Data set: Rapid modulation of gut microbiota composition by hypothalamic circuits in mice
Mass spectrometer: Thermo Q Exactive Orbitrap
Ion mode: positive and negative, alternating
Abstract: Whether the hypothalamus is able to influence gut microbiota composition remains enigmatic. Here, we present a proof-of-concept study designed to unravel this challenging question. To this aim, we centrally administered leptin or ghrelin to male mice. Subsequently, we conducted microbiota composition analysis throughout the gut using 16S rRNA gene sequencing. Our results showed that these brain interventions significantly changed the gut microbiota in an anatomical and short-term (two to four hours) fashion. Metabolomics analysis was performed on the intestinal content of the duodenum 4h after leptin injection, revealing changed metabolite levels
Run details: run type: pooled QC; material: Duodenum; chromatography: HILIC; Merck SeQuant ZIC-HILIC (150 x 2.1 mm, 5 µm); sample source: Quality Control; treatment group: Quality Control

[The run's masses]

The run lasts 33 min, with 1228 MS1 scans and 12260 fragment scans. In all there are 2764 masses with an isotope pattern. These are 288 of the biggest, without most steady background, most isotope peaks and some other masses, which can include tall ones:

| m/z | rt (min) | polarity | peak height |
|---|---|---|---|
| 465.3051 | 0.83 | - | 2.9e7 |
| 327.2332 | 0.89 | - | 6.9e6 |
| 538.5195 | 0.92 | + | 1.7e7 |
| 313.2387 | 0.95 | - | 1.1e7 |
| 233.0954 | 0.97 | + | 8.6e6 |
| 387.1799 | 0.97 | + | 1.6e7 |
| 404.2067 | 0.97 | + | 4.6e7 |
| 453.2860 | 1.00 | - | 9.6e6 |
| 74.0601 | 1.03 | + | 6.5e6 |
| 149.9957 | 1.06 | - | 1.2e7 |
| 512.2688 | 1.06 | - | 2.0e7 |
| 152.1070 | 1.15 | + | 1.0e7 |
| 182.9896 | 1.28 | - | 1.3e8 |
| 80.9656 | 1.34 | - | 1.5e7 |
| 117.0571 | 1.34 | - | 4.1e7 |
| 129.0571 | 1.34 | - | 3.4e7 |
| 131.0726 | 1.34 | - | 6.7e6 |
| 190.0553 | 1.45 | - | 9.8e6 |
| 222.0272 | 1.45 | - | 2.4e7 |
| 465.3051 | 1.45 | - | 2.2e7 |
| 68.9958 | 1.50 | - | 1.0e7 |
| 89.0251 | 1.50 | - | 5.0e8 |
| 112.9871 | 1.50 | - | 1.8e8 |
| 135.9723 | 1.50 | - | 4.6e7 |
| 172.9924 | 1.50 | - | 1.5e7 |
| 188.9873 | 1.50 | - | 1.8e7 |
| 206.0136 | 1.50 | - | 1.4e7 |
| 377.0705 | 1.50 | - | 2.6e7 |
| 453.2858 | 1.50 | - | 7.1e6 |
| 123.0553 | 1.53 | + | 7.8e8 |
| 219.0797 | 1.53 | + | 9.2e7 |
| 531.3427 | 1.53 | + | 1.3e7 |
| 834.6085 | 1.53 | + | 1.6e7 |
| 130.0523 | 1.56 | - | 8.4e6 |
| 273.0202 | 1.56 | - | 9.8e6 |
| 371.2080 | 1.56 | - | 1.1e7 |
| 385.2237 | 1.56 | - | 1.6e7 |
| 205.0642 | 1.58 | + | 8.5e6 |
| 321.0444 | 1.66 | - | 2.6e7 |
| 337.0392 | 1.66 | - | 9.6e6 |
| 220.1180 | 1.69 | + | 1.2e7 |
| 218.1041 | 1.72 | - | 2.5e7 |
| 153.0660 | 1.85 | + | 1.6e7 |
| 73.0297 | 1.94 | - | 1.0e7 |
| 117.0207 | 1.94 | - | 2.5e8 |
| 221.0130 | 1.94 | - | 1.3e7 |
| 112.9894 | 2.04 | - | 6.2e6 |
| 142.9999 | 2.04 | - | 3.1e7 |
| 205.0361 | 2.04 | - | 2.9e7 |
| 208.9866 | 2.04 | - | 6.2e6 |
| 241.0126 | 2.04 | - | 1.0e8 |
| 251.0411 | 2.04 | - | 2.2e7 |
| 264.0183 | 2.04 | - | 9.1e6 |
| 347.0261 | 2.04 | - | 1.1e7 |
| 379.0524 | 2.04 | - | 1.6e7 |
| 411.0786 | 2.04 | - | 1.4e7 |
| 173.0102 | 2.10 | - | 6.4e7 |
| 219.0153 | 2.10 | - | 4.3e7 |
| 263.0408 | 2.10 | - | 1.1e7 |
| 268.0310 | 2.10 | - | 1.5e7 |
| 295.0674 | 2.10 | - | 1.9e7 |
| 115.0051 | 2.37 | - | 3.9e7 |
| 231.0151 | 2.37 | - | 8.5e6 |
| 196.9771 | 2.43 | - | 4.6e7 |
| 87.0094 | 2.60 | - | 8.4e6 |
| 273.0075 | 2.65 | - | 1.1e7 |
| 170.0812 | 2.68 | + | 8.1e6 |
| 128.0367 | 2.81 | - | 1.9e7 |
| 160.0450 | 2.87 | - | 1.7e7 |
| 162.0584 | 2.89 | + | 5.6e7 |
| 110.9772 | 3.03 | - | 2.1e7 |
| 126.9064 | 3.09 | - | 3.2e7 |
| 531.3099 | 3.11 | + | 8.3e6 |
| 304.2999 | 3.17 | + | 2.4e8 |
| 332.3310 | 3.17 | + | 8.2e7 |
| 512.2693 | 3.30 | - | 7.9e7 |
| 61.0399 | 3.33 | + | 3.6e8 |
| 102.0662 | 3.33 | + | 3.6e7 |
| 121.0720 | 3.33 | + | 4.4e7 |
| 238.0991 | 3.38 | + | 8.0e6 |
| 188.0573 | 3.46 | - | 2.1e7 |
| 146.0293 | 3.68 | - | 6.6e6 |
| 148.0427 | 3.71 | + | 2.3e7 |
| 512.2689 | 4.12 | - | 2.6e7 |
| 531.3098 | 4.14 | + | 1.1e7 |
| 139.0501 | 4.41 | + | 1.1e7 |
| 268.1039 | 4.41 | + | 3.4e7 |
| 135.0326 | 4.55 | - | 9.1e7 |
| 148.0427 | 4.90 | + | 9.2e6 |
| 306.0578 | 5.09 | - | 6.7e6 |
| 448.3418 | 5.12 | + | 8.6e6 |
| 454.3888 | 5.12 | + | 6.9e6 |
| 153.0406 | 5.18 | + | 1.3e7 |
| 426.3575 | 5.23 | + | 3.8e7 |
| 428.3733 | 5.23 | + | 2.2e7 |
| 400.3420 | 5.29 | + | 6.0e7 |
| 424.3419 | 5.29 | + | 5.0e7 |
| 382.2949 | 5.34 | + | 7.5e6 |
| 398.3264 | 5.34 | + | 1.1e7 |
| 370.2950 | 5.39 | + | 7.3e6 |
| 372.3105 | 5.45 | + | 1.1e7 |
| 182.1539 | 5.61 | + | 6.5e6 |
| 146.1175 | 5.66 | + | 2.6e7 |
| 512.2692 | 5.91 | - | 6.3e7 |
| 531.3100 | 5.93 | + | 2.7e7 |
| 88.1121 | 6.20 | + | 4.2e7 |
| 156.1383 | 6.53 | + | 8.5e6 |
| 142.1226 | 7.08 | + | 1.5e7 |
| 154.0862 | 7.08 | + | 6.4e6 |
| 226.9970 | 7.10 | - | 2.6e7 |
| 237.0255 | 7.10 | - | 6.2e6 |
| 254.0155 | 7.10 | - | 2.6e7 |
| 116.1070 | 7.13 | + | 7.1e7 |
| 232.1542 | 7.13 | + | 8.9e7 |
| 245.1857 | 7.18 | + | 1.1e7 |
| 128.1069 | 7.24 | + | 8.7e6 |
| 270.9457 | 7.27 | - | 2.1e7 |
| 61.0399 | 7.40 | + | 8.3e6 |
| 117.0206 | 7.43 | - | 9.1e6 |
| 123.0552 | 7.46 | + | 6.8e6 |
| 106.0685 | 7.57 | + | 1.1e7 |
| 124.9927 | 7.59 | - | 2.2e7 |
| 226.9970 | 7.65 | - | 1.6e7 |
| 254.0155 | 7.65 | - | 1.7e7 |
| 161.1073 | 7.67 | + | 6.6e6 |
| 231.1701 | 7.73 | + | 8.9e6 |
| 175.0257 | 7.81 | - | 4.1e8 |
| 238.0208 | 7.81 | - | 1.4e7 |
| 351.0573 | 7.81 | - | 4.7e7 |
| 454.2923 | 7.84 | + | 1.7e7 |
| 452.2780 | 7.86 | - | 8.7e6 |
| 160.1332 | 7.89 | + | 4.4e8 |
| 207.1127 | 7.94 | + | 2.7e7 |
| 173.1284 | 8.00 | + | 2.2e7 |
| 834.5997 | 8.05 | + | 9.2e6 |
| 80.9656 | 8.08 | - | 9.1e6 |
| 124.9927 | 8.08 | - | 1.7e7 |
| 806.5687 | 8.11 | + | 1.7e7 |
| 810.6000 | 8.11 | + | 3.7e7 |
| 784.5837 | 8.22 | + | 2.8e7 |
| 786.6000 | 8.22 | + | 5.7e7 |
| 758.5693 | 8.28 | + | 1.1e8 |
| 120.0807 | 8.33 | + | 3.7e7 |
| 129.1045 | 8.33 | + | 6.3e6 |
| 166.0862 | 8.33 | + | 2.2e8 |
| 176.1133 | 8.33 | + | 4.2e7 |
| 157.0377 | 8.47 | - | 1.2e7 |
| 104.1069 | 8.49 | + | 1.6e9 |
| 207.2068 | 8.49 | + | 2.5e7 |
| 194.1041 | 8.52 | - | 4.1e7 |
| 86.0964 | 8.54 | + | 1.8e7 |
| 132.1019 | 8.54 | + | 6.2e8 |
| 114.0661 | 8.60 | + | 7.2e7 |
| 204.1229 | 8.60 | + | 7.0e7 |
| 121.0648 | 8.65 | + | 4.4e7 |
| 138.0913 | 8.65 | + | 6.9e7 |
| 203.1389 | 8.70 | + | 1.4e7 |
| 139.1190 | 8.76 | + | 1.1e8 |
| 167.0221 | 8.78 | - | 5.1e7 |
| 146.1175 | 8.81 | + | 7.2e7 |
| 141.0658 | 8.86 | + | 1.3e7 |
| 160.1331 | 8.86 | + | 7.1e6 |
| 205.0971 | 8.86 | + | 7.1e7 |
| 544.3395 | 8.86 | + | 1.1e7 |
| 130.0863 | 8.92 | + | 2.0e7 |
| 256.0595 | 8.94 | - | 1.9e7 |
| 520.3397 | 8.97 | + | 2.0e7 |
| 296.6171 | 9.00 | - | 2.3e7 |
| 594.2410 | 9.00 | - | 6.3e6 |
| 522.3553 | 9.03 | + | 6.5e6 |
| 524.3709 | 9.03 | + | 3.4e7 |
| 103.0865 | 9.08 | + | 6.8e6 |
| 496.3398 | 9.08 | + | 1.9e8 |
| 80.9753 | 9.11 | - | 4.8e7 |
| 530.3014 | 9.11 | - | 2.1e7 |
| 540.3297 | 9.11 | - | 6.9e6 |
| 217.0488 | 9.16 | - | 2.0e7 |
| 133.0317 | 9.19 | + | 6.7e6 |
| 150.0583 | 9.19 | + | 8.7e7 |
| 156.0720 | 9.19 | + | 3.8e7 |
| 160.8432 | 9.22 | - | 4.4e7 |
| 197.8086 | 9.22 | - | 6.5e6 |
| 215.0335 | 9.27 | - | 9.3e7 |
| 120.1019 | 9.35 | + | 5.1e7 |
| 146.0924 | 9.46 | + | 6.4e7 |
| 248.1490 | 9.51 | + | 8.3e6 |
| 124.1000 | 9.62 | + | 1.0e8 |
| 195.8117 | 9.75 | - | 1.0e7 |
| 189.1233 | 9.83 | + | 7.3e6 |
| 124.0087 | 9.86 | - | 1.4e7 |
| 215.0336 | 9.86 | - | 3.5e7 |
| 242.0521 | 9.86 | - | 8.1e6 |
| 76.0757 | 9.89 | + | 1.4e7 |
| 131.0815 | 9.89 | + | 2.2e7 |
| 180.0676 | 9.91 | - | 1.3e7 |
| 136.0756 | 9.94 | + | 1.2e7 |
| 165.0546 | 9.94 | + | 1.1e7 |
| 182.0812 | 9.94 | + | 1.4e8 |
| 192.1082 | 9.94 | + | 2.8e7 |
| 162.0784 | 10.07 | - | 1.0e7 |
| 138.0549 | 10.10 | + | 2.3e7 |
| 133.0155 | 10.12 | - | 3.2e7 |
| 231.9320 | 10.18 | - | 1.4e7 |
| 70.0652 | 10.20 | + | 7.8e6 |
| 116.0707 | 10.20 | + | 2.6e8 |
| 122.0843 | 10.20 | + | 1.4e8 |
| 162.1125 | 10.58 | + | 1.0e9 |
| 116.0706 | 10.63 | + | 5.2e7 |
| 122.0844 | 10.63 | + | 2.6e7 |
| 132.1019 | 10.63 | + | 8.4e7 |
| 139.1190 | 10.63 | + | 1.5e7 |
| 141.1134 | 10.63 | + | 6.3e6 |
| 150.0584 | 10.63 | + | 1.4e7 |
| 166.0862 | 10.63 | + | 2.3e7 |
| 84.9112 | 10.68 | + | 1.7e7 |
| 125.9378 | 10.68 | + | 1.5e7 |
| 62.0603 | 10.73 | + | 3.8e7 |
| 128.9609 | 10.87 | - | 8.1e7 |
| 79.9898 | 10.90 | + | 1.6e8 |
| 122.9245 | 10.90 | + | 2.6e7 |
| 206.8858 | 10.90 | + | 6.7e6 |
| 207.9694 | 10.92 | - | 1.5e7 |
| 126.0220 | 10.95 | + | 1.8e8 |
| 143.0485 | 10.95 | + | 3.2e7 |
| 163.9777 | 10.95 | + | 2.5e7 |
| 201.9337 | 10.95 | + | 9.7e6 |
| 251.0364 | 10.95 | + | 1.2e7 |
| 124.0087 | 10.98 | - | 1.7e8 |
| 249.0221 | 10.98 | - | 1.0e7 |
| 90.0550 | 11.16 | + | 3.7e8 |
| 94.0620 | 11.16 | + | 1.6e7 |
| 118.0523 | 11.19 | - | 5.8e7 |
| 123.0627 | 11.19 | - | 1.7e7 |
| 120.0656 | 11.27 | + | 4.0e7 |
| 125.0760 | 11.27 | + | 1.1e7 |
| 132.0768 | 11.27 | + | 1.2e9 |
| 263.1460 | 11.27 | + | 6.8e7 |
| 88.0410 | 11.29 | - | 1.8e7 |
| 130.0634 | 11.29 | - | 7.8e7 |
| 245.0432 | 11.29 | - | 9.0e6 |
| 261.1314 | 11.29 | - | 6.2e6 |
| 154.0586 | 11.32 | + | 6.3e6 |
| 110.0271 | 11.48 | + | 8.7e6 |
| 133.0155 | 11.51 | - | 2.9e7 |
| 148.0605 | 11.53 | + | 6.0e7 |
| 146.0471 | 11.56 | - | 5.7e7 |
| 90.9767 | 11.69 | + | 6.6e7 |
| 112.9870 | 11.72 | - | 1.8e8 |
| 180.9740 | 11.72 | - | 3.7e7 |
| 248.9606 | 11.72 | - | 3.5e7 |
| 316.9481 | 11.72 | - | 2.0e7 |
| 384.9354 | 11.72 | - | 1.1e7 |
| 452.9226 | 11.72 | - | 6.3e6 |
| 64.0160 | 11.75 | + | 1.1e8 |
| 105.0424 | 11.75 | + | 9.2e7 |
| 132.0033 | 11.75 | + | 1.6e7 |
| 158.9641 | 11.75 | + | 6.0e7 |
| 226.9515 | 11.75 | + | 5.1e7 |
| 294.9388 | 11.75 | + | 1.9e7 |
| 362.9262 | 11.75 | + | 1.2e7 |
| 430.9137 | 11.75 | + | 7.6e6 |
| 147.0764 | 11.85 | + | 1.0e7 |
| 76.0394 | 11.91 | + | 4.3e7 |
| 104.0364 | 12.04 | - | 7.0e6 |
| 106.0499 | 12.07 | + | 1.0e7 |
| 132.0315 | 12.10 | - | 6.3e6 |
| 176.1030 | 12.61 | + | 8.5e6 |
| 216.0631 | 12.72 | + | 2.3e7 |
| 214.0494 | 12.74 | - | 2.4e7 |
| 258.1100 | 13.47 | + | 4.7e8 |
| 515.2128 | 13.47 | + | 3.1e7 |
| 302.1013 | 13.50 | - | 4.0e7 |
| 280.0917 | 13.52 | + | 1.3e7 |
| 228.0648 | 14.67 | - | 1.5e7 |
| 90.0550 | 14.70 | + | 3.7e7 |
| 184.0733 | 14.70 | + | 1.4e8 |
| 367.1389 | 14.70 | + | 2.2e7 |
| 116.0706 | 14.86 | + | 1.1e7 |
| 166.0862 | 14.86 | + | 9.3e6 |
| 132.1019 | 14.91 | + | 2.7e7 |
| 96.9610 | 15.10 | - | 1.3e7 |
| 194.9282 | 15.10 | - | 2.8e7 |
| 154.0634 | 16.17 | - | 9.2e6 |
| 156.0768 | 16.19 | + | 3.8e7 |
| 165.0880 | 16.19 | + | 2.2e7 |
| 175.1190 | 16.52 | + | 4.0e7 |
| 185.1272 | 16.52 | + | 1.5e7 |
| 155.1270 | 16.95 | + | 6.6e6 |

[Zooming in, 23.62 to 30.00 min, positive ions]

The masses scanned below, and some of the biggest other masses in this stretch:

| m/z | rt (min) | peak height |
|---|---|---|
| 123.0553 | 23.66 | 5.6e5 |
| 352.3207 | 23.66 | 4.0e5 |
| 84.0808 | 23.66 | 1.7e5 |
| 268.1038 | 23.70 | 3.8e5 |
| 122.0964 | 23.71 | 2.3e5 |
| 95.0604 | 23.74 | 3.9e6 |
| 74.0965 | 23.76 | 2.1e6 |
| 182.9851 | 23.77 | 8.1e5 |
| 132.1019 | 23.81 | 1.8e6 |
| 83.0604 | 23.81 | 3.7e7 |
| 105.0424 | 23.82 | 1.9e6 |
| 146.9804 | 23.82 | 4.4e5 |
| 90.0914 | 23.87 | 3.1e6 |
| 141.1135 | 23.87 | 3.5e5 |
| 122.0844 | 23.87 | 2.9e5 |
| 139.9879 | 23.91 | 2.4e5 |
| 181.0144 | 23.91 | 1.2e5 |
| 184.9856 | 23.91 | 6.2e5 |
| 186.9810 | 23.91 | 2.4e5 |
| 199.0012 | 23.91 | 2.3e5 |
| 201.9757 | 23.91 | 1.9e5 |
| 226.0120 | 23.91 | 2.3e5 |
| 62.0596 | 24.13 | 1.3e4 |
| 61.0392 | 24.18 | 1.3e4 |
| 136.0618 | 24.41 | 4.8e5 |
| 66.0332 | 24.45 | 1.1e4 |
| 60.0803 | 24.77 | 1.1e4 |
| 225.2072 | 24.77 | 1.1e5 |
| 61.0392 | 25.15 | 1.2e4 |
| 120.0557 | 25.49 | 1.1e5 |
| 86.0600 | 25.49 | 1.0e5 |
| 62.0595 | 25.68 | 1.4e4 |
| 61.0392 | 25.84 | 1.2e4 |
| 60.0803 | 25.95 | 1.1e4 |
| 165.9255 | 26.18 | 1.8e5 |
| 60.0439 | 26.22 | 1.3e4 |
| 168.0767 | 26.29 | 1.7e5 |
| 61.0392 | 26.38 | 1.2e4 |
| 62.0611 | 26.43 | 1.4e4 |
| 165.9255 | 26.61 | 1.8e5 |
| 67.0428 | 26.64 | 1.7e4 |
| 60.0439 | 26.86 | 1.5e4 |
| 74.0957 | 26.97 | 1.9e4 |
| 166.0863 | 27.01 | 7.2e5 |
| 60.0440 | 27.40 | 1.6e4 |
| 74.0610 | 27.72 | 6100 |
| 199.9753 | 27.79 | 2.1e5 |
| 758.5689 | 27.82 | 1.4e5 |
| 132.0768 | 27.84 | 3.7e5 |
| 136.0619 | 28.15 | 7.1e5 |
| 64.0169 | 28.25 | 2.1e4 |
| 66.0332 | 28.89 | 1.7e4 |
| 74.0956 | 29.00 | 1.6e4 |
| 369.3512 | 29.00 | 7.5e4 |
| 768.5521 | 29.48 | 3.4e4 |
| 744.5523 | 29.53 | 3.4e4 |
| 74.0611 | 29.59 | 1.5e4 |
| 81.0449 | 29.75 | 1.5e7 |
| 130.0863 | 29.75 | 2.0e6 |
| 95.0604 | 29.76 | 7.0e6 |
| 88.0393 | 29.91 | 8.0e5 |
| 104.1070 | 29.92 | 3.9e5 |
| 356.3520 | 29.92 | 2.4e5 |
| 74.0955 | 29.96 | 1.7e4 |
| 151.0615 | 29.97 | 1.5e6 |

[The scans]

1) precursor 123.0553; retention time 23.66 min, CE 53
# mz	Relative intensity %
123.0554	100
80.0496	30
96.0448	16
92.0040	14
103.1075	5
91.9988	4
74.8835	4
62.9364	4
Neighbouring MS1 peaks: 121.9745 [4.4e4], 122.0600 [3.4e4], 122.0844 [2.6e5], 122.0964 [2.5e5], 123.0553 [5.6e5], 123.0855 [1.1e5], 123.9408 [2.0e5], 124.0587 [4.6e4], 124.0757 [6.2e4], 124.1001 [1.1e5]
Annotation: Likely Nicotinamide, NC(=O)c1cccnc1 (C6H6N2O, [M+H]+). Class: Pyridines and derivatives. This scan alone may not settle the call.
Chance of each structure for C6H6N2O [M+H]+:
  Nicotinamide, NC(=O)c1cccnc1 0.86
  Isonicotinamide, NC(=O)c1ccncc1 0.04
  none of these 0.10
Fragment ions:
  m/z 80.0496 C5H6N+
  m/z 96.0448 C5H6NO+
  m/z 123.0554 C6H7N2O+ precursor

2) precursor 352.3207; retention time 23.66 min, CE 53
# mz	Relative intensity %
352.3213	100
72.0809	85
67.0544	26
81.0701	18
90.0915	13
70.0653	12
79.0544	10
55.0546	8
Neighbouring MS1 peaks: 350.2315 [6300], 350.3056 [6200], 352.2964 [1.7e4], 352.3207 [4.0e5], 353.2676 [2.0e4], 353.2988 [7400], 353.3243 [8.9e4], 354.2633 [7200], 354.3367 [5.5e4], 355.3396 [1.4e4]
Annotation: [M+H]+ of C22H41NO2; a weak lead is 2-(dimethylamino)ethyl (9Z,12Z)-octadeca-9,12-dienoate, CCCCCC=CCC=CCCCCCCCC(=O)OCCN(C)C or something close to it. Class: Fatty Acyls.
Fragment ions:
  m/z 55.0546 C4H7+
  m/z 67.0544 C5H7+
  m/z 70.0653 C4H8N+
  m/z 72.0809 C4H10N+
  m/z 79.0544 C6H7+
  m/z 81.0701 C6H9+
  m/z 90.0915 C4H12NO+
  m/z 352.3213 C22H42NO2+ precursor

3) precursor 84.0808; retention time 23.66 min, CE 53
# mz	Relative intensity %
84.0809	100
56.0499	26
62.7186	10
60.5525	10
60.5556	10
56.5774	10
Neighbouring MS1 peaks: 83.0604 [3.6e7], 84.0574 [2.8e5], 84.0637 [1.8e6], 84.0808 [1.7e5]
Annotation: Composition C5H10N+; not identified further. This scan alone may not settle the call. The spectrum may be mixed.

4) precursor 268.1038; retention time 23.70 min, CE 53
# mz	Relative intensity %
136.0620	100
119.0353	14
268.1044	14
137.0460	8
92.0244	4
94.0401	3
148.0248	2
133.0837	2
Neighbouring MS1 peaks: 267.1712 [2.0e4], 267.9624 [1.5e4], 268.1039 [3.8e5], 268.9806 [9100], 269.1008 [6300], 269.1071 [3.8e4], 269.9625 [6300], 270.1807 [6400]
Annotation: Likely Adenosine, Nc1ncnc2c1ncn2C1OC(CO)C(O)C1O (C10H13N5O4, [M+H]+). Class: Purine nucleosides.
Chance of each structure for C10H13N5O4 [M+H]+:
  Adenosine, Nc1ncnc2c1ncn2C1OC(CO)C(O)C1O 0.84
  none of these 0.16
Fragment ions:
  m/z 119.0353 C5H3N4+
  m/z 136.0620 C5H6N5+ protonated adenine
  m/z 137.0460 C5H5N4O+
  m/z 268.1044 C10H14N5O4+ precursor

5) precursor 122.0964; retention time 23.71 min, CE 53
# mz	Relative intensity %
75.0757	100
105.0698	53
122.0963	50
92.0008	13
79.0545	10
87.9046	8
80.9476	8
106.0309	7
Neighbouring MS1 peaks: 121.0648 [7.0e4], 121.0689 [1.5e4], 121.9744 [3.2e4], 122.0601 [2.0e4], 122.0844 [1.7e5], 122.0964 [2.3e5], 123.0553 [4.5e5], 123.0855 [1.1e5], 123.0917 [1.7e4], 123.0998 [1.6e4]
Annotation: Composition C8H12N+; not identified further. The spectrum may be mixed.

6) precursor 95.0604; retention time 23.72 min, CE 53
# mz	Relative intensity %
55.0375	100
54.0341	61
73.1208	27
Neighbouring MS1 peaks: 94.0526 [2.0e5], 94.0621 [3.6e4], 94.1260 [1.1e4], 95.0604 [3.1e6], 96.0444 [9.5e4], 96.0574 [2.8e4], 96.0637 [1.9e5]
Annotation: Composition C5H7N2+; not identified further. Much of the strong signal is not assigned to this ion.

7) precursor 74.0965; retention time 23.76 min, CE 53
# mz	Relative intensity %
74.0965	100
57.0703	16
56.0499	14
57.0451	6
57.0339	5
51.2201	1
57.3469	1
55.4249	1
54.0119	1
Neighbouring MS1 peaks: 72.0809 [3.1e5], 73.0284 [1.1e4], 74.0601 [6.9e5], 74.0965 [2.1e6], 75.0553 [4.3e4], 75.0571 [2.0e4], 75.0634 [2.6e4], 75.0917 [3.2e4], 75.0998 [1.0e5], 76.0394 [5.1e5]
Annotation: Composition C4H12N+; not identified further.

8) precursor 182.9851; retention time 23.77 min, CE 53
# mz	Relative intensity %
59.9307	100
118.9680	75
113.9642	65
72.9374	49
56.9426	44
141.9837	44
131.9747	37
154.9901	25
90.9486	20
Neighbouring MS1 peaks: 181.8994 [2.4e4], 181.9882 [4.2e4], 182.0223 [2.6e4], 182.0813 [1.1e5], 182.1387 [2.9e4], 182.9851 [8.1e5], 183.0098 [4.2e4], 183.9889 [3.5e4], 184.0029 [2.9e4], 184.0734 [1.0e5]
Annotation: Likely inorganic or metal-containing ion.

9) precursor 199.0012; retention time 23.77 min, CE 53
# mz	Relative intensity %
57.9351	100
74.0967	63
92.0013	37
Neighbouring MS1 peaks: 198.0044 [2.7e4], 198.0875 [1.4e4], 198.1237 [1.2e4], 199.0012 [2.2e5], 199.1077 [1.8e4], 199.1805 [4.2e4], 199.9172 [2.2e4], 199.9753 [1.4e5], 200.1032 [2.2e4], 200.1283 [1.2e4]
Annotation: Likely inorganic or metal-containing ion. This scan alone may not settle the call.

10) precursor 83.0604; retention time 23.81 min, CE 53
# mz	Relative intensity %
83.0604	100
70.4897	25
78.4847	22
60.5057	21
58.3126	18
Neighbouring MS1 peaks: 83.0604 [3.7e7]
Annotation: Composition C4H7N2+; not identified further. This scan alone may not settle the call.

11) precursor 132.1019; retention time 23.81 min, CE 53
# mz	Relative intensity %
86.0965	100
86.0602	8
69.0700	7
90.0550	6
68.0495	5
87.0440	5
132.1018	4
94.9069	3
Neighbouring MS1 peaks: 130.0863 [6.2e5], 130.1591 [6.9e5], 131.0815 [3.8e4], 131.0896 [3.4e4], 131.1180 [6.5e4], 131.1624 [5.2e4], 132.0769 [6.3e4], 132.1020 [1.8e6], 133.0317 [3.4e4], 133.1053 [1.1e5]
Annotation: [M+H]+ of C6H13NO2; a weak lead is Leucine, CC(C)CC(N)C(=O)O or something close to it. Class: Carboxylic acids and derivatives.
Fragment ions:
  m/z 68.0495 C4H6N+
  m/z 69.0700 C5H9+
  m/z 86.0602 C4H8NO+
  m/z 86.0965 C5H12N+
  m/z 87.0440 C4H7O2+
  m/z 90.0550 C3H8NO2+
  m/z 132.1018 C6H14NO2+ precursor

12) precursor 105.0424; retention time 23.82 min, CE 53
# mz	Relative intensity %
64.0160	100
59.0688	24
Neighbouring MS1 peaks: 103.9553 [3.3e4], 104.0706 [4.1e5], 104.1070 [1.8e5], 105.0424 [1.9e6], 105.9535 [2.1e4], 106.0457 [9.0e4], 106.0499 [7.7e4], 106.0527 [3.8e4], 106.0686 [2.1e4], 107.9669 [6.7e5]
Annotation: Ion formula probably C4H6N2Na+.
Fragment ions:
  m/z 64.0160 C2H3NNa+

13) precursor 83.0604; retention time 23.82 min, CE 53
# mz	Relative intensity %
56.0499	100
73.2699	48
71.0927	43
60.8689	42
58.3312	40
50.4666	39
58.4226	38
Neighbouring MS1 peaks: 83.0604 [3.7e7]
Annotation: Composition C4H7N2+; not identified further. This scan alone may not settle the call. Much of the strong signal is not assigned to this ion.

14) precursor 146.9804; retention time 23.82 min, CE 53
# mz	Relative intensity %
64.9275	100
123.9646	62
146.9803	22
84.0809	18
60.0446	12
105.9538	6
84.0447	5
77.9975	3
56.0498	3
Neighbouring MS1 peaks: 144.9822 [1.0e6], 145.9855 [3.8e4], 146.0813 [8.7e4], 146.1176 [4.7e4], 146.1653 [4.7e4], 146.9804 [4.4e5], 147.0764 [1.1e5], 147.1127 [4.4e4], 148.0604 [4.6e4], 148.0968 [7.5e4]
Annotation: Likely inorganic or metal-containing ion.

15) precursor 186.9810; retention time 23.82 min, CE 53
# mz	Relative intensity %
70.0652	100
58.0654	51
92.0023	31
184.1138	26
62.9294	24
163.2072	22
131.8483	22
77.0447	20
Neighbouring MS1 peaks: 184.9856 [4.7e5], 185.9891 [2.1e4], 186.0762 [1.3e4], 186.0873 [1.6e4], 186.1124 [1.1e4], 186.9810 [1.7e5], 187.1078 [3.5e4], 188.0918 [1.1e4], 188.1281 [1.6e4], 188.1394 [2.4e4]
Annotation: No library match. No confident formula.

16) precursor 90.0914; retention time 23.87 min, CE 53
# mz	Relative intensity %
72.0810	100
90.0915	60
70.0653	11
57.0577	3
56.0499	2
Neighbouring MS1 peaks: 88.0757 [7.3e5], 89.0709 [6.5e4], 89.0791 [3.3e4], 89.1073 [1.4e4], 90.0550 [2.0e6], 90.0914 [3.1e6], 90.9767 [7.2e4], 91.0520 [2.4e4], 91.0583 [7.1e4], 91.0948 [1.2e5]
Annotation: Likely Dimethylethanolamine, CN(C)CCO (C4H11NO, [M+H]+). Class: Organonitrogen compounds.
Chance of each structure for C4H11NO [M+H]+:
  Dimethylethanolamine, CN(C)CCO 0.77
  none of these 0.23
Fragment ions:
  m/z 72.0810 C4H10N+
  m/z 90.0915 C4H12NO+ precursor

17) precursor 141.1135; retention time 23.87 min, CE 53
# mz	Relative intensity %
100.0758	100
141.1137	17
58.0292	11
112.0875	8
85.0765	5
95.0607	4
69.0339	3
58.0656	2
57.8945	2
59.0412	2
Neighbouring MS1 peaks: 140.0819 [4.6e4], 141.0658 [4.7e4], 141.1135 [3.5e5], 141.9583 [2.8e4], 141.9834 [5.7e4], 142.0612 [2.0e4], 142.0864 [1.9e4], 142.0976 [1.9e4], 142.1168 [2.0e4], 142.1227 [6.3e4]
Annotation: Composition C6H13N4+; not identified further.

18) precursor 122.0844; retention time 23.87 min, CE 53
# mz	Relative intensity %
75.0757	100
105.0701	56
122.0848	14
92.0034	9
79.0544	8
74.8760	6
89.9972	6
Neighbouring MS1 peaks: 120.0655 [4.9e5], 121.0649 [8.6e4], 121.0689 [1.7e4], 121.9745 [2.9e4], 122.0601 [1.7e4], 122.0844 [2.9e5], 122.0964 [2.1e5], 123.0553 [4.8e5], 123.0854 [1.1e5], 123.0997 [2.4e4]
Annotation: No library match. No confident formula. Fragments with one fitting formula: 79.0544 C6H7+.

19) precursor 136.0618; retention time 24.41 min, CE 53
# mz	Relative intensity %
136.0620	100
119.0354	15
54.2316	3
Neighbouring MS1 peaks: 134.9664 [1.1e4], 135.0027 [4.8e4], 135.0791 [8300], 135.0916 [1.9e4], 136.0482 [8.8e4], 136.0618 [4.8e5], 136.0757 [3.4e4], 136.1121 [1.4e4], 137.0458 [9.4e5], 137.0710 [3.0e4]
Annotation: Composition C5H6N5+; not identified further. This scan alone may not settle the call.
Fragment ions:
  m/z 119.0354 C5H3N4+
  m/z 136.0620 C5H6N5+ precursor

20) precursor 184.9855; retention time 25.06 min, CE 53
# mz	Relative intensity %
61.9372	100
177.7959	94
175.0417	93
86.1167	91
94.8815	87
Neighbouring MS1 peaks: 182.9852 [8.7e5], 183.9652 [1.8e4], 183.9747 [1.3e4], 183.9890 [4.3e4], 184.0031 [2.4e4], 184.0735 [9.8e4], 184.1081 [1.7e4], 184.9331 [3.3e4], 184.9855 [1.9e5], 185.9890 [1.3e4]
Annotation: Likely inorganic or metal-containing ion.

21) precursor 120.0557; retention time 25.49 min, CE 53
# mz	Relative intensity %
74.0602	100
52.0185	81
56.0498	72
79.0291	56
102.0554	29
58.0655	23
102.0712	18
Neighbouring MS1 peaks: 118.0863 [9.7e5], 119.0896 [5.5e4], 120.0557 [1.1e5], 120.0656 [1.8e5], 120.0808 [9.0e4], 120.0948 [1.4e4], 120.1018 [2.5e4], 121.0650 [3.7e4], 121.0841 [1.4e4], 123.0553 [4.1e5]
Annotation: Composition C6H6N3+; not identified further. The spectrum may be mixed.

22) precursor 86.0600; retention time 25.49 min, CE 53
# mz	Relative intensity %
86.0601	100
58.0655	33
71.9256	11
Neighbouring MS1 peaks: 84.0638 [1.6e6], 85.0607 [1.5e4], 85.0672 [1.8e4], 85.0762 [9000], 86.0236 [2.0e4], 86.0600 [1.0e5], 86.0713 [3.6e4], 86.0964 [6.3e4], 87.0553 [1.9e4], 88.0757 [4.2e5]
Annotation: Composition C4H8NO+; not identified further. This scan alone may not settle the call. The spectrum may be mixed.
Chance of each structure for C4H7NO [M+H]+:
  1,3-dimethylaziridin-2-one, CC1C(=O)N1C 0.20
  3-ethylaziridin-2-one, CCC1NC1=O 0.04
  none of these 0.76
Fragment ions:
  m/z 58.0655 C3H8N+
  m/z 86.0601 C4H8NO+ precursor

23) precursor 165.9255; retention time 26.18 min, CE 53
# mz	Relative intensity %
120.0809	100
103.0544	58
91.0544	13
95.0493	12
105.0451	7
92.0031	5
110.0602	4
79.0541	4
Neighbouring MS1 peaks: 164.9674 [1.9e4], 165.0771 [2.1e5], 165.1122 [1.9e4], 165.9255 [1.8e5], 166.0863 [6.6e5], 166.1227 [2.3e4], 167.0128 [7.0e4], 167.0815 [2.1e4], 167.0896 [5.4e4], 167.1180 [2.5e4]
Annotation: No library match. No confident formula. The spectrum may be mixed.

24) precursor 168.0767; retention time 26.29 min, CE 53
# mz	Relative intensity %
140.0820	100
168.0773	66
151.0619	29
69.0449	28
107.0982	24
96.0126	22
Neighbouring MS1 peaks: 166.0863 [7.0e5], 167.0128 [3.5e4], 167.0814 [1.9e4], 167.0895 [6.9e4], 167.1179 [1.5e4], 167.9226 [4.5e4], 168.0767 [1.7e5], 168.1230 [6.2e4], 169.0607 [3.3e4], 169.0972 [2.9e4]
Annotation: C7H10N3O2+; most likely C7H9N3O2 as [M+H]+. No structure assigned.
Chance of each structure for C7H9N3O2 [M+H]+:
  N-(5-formyl-1-methylimidazol-4-yl)-N-methylformamide, CN(C=O)c1ncn(C)c1C=O 0.24
  6-amino-3-methyl-1,5-dihydropyrrolo[2,3-b][1,4]oxazin-2-one, CC1Oc2[nH]c(N)cc2NC1=O 0.05
  none of these 0.71
Fragment ions:
  m/z 69.0449 C3H5N2+
  m/z 140.0820 C6H10N3O+
  m/z 168.0773 C7H10N3O2+ precursor

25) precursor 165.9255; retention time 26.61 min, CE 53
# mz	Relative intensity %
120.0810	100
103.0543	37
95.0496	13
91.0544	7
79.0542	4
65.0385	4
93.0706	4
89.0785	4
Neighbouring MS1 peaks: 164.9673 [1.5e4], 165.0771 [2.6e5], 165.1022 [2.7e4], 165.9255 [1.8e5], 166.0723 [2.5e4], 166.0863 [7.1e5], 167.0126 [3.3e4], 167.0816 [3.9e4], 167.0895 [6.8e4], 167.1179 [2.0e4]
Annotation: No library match. No confident formula. The spectrum may be mixed.

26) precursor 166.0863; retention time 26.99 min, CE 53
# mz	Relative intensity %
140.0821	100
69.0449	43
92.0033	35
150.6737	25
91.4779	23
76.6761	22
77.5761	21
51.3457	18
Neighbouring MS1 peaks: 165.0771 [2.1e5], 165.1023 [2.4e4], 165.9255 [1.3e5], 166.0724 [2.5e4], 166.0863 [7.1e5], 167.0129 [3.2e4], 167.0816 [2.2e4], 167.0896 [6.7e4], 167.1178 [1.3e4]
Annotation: Ion formula probably C9H12NO2+. Much of the strong signal is not assigned to this ion.

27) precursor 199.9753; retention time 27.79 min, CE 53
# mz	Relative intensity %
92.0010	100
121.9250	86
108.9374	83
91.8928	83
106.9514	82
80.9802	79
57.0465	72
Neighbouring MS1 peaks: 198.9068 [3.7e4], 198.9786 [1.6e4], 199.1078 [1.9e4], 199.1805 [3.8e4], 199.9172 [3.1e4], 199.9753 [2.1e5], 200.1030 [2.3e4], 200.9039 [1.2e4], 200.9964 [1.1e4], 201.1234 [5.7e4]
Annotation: Likely inorganic or metal-containing ion.

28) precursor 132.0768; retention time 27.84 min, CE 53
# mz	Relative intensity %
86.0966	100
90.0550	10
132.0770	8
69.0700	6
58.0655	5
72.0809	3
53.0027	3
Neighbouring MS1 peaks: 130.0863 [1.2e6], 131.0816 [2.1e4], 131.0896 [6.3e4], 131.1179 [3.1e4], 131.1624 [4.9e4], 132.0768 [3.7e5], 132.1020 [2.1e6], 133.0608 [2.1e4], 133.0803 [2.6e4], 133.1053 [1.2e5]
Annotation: Composition C4H10N3O2+; not identified further. Much of the strong signal is not assigned to this ion. The spectrum may be mixed.

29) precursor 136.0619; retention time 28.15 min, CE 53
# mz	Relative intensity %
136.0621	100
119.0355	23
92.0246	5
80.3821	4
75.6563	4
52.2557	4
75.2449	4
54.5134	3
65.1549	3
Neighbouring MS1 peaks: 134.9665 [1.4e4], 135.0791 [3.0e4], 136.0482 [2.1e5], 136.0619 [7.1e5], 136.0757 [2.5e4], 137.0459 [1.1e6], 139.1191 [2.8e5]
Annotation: Composition C5H6N5+; not identified further.
Fragment ions:
  m/z 92.0246 C4H2N3+
  m/z 119.0355 C5H3N4+
  m/z 136.0621 C5H6N5+ precursor

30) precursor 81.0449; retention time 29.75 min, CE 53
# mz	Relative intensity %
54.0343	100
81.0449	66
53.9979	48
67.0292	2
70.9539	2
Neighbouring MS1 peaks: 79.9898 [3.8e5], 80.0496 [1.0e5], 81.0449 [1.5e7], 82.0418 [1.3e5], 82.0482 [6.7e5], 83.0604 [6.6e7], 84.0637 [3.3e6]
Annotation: C4H5N2+; most likely C4H4N2 as [M+H]+. No structure assigned.
Fragment ions:
  m/z 54.0343 C3H4N+
  m/z 81.0449 C4H5N2+ precursor

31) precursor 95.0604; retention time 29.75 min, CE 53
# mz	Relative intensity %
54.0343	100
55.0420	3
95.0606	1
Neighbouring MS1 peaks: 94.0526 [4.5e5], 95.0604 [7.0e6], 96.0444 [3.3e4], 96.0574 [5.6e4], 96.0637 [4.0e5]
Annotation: Composition C5H7N2+; not identified further.
Fragment ions:
  m/z 54.0343 C3H4N+
  m/z 95.0606 C5H7N2+ precursor

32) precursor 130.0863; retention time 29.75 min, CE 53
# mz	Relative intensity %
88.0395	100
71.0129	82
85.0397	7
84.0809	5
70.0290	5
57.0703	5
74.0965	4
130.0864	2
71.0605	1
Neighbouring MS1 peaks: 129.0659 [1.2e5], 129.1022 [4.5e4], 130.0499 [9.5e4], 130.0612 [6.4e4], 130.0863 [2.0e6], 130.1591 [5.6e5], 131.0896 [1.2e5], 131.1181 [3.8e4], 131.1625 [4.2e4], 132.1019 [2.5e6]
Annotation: C6H12NO2+; most likely C6H11NO2 as [M+H]+. No structure assigned.
Chance of each structure for C6H11NO2 [M+H]+:
  CC(C)NC(=O)C=CO (in silico) 0.09
  3-propoxyprop-2-enamide, CCCOC=CC(N)=O 0.03
  3-hydroxy-N-propylprop-2-enamide, CCCNC(=O)C=CO 0.03
  none of these 0.85
Fragment ions:
  m/z 57.0703 C4H9+
  m/z 70.0290 C3H4NO+
  m/z 71.0129 C3H3O2+
  m/z 74.0965 C4H12N+
  m/z 84.0809 C5H10N+
  m/z 88.0395 C3H6NO2+
  m/z 130.0864 C6H12NO2+ precursor

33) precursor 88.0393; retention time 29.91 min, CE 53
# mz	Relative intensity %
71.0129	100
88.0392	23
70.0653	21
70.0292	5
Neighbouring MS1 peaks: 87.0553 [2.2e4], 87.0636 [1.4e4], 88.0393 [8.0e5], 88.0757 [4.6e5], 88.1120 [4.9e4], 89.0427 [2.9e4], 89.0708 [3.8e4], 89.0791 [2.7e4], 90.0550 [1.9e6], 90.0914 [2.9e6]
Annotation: Composition C3H6NO2+; not identified further.
Fragment ions:
  m/z 70.0292 C3H4NO+
  m/z 71.0129 C3H3O2+
  m/z 88.0392 C3H6NO2+ precursor

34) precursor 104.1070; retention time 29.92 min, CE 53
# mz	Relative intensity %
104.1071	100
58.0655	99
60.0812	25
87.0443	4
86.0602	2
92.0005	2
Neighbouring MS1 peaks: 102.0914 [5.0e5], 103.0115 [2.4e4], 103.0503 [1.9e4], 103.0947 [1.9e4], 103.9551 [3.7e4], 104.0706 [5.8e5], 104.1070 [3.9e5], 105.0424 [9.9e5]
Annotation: Composition C5H14NO+; not identified further. Class: Organonitrogen compounds.
Fragment ions:
  m/z 58.0655 C3H8N+
  m/z 60.0812 C3H10N+
  m/z 104.1071 C5H14NO+ precursor

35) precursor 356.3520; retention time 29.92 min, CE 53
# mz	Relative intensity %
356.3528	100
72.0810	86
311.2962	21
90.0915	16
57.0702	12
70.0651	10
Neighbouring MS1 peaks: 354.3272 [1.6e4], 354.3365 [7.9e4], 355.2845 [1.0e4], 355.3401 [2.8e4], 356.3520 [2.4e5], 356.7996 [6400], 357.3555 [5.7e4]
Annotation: C22H46NO2+; most likely C22H45NO2 as [M+H]+. No structure assigned. Class: Fatty Acyls.
Chance of each structure for C22H45NO2 [M+H]+:
  2-(dimethylamino)ethyl octadecanoate, CCCCCCCCCCCCCCCCCC(=O)OCCN(C)C 0.28
  1-(dimethylamino)ethyl octadecanoate, CCCCCCCCCCCCCCCCCC(=O)OC(C)N(C)C 0.04
  none of these 0.68
Fragment ions:
  m/z 57.0702 C4H9+
  m/z 70.0651 C4H8N+
  m/z 72.0810 C4H10N+
  m/z 90.0915 C4H12NO+
  m/z 356.3528 C22H46NO2+ precursor

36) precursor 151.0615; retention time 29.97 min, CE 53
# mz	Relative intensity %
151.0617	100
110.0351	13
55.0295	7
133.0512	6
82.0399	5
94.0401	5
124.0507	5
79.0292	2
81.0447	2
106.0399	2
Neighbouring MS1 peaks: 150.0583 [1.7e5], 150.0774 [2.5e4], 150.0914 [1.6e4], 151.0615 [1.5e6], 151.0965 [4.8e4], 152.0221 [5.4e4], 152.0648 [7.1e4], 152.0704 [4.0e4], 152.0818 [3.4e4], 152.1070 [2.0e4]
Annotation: Level 3: related to the [M+H]+ ion of Hypoxanthine, O=c1[nH]cnc2[nH]cnc12, with +CH2 (+14.0157 Da). 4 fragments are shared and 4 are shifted. That gives C6H6N4O ([M+H]+). The scaffold is a hypothesis.
Fragment ions:
  m/z 55.0295 C2H3N2+
  m/z 79.0292 C4H3N2+
  m/z 81.0447 C4H5N2+
  m/z 82.0399 C3H4N3+
  m/z 94.0401 C4H4N3+
  m/z 106.0399 C5H4N3+
  m/z 110.0351 C4H4N3O+
  m/z 124.0507 C5H6N3O+
  m/z 133.0512 C6H5N4+
  m/z 151.0617 C6H7N4O+ precursor

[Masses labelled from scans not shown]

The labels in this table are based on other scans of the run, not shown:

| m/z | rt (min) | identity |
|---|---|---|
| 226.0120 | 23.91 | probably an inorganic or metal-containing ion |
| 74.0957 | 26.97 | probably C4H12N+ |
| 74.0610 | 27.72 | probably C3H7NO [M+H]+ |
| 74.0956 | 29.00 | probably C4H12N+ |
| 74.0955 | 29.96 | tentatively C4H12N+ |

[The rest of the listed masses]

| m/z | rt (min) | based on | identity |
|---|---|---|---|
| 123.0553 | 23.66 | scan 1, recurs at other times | likely Nicotinamide, C6H6N2O [M+H]+ (perhaps background, or a peak's tail) |
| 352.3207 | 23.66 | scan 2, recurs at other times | tentatively 2-(dimethylamino)ethyl (9Z,12Z)-octadeca-9,12-dienoate or an isomer, C22H41NO2 [M+H]+ (perhaps background, or a peak's tail) |
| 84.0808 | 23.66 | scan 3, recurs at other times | probably C5H10N+ (the spectrum may be mixed) (perhaps background, or a peak's tail) |
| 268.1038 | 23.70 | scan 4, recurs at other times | likely Adenosine, C10H13N5O4 [M+H]+ (perhaps background, or a peak's tail) |
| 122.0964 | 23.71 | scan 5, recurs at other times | probably C8H12N+ (the spectrum may be mixed) (perhaps background, or a peak's tail) |
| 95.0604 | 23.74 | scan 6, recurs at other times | probably C5H7N2+ (the spectrum may be mixed) (perhaps background, or a peak's tail) |
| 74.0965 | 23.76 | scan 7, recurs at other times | probably C4H12N+ (perhaps background, or a peak's tail) |
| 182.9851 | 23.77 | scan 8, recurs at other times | probably an inorganic or metal-containing ion (perhaps background, or a peak's tail) |
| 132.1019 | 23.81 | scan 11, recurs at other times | tentatively Leucine or an isomer, C6H13NO2 [M+H]+ (perhaps background, or a peak's tail) |
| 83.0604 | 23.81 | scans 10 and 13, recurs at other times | probably C4H7N2+ (perhaps background, or a peak's tail) |
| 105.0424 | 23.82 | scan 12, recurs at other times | tentatively C4H6N2Na+ (perhaps background, or a peak's tail) |
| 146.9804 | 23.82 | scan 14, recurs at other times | probably an inorganic or metal-containing ion (perhaps background, or a peak's tail) |
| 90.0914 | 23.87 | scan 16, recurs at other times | likely Dimethylethanolamine, C4H11NO [M+H]+ (perhaps background, or a peak's tail) |
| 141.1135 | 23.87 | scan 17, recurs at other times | probably C6H13N4+ (perhaps background, or a peak's tail) |
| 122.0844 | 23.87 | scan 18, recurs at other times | unknown (perhaps background, or a peak's tail) |
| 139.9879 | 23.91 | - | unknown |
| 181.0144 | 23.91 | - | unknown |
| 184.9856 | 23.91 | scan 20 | probably an inorganic or metal-containing ion |
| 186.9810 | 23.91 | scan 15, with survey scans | probably an isotope peak of 184.9856 |
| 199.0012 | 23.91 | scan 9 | probably an inorganic or metal-containing ion |
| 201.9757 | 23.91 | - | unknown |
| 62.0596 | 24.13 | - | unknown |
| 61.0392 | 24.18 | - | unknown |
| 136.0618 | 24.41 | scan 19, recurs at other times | probably C5H6N5+ (perhaps background, or a peak's tail) |
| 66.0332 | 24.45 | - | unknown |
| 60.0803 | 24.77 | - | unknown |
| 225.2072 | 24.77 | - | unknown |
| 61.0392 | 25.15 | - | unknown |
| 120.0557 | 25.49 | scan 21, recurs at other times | probably C6H6N3+ (the spectrum may be mixed) (perhaps background, or a peak's tail) |
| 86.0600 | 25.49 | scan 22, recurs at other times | probably C4H8NO+ (the spectrum may be mixed) (perhaps background, or a peak's tail) |
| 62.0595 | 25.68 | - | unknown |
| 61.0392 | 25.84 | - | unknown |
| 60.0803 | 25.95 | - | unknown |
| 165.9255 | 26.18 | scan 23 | unknown |
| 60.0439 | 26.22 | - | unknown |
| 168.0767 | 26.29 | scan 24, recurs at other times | probably C7H9N3O2 [M+H]+ (perhaps background, or a peak's tail) |
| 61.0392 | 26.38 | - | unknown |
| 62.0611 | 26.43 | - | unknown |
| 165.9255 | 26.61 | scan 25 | unknown |
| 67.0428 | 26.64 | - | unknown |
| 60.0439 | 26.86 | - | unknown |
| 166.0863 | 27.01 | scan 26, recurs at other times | tentatively C9H12NO2+ (the spectrum may be mixed) (perhaps background, or a peak's tail) |
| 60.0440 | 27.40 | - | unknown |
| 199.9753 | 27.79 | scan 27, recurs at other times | probably an inorganic or metal-containing ion (perhaps background, or a peak's tail) |
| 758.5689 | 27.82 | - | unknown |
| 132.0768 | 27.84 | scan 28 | probably C4H10N3O2+ (the spectrum may be mixed) |
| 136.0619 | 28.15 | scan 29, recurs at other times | C5H6N5+ (perhaps background, or a peak's tail) |
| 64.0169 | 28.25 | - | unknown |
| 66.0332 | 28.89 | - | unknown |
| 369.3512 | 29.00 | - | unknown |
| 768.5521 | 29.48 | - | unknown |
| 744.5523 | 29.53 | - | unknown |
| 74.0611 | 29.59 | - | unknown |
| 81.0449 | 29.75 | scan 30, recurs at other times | probably C4H4N2 [M+H]+ (perhaps background, or a peak's tail) |
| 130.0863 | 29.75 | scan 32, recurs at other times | probably C6H11NO2 [M+H]+ (perhaps background, or a peak's tail) |
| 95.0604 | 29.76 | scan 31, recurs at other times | C5H7N2+ (perhaps background, or a peak's tail) |
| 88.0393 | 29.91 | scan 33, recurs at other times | C3H6NO2+ (perhaps background, or a peak's tail) |
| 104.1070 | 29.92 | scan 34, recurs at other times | C5H14NO+ (perhaps background, or a peak's tail) |
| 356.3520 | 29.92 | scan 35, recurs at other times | probably C22H45NO2 [M+H]+ (perhaps background, or a peak's tail) |
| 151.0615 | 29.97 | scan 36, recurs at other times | probably C6H6N4O [M+H]+ (perhaps background, or a peak's tail) |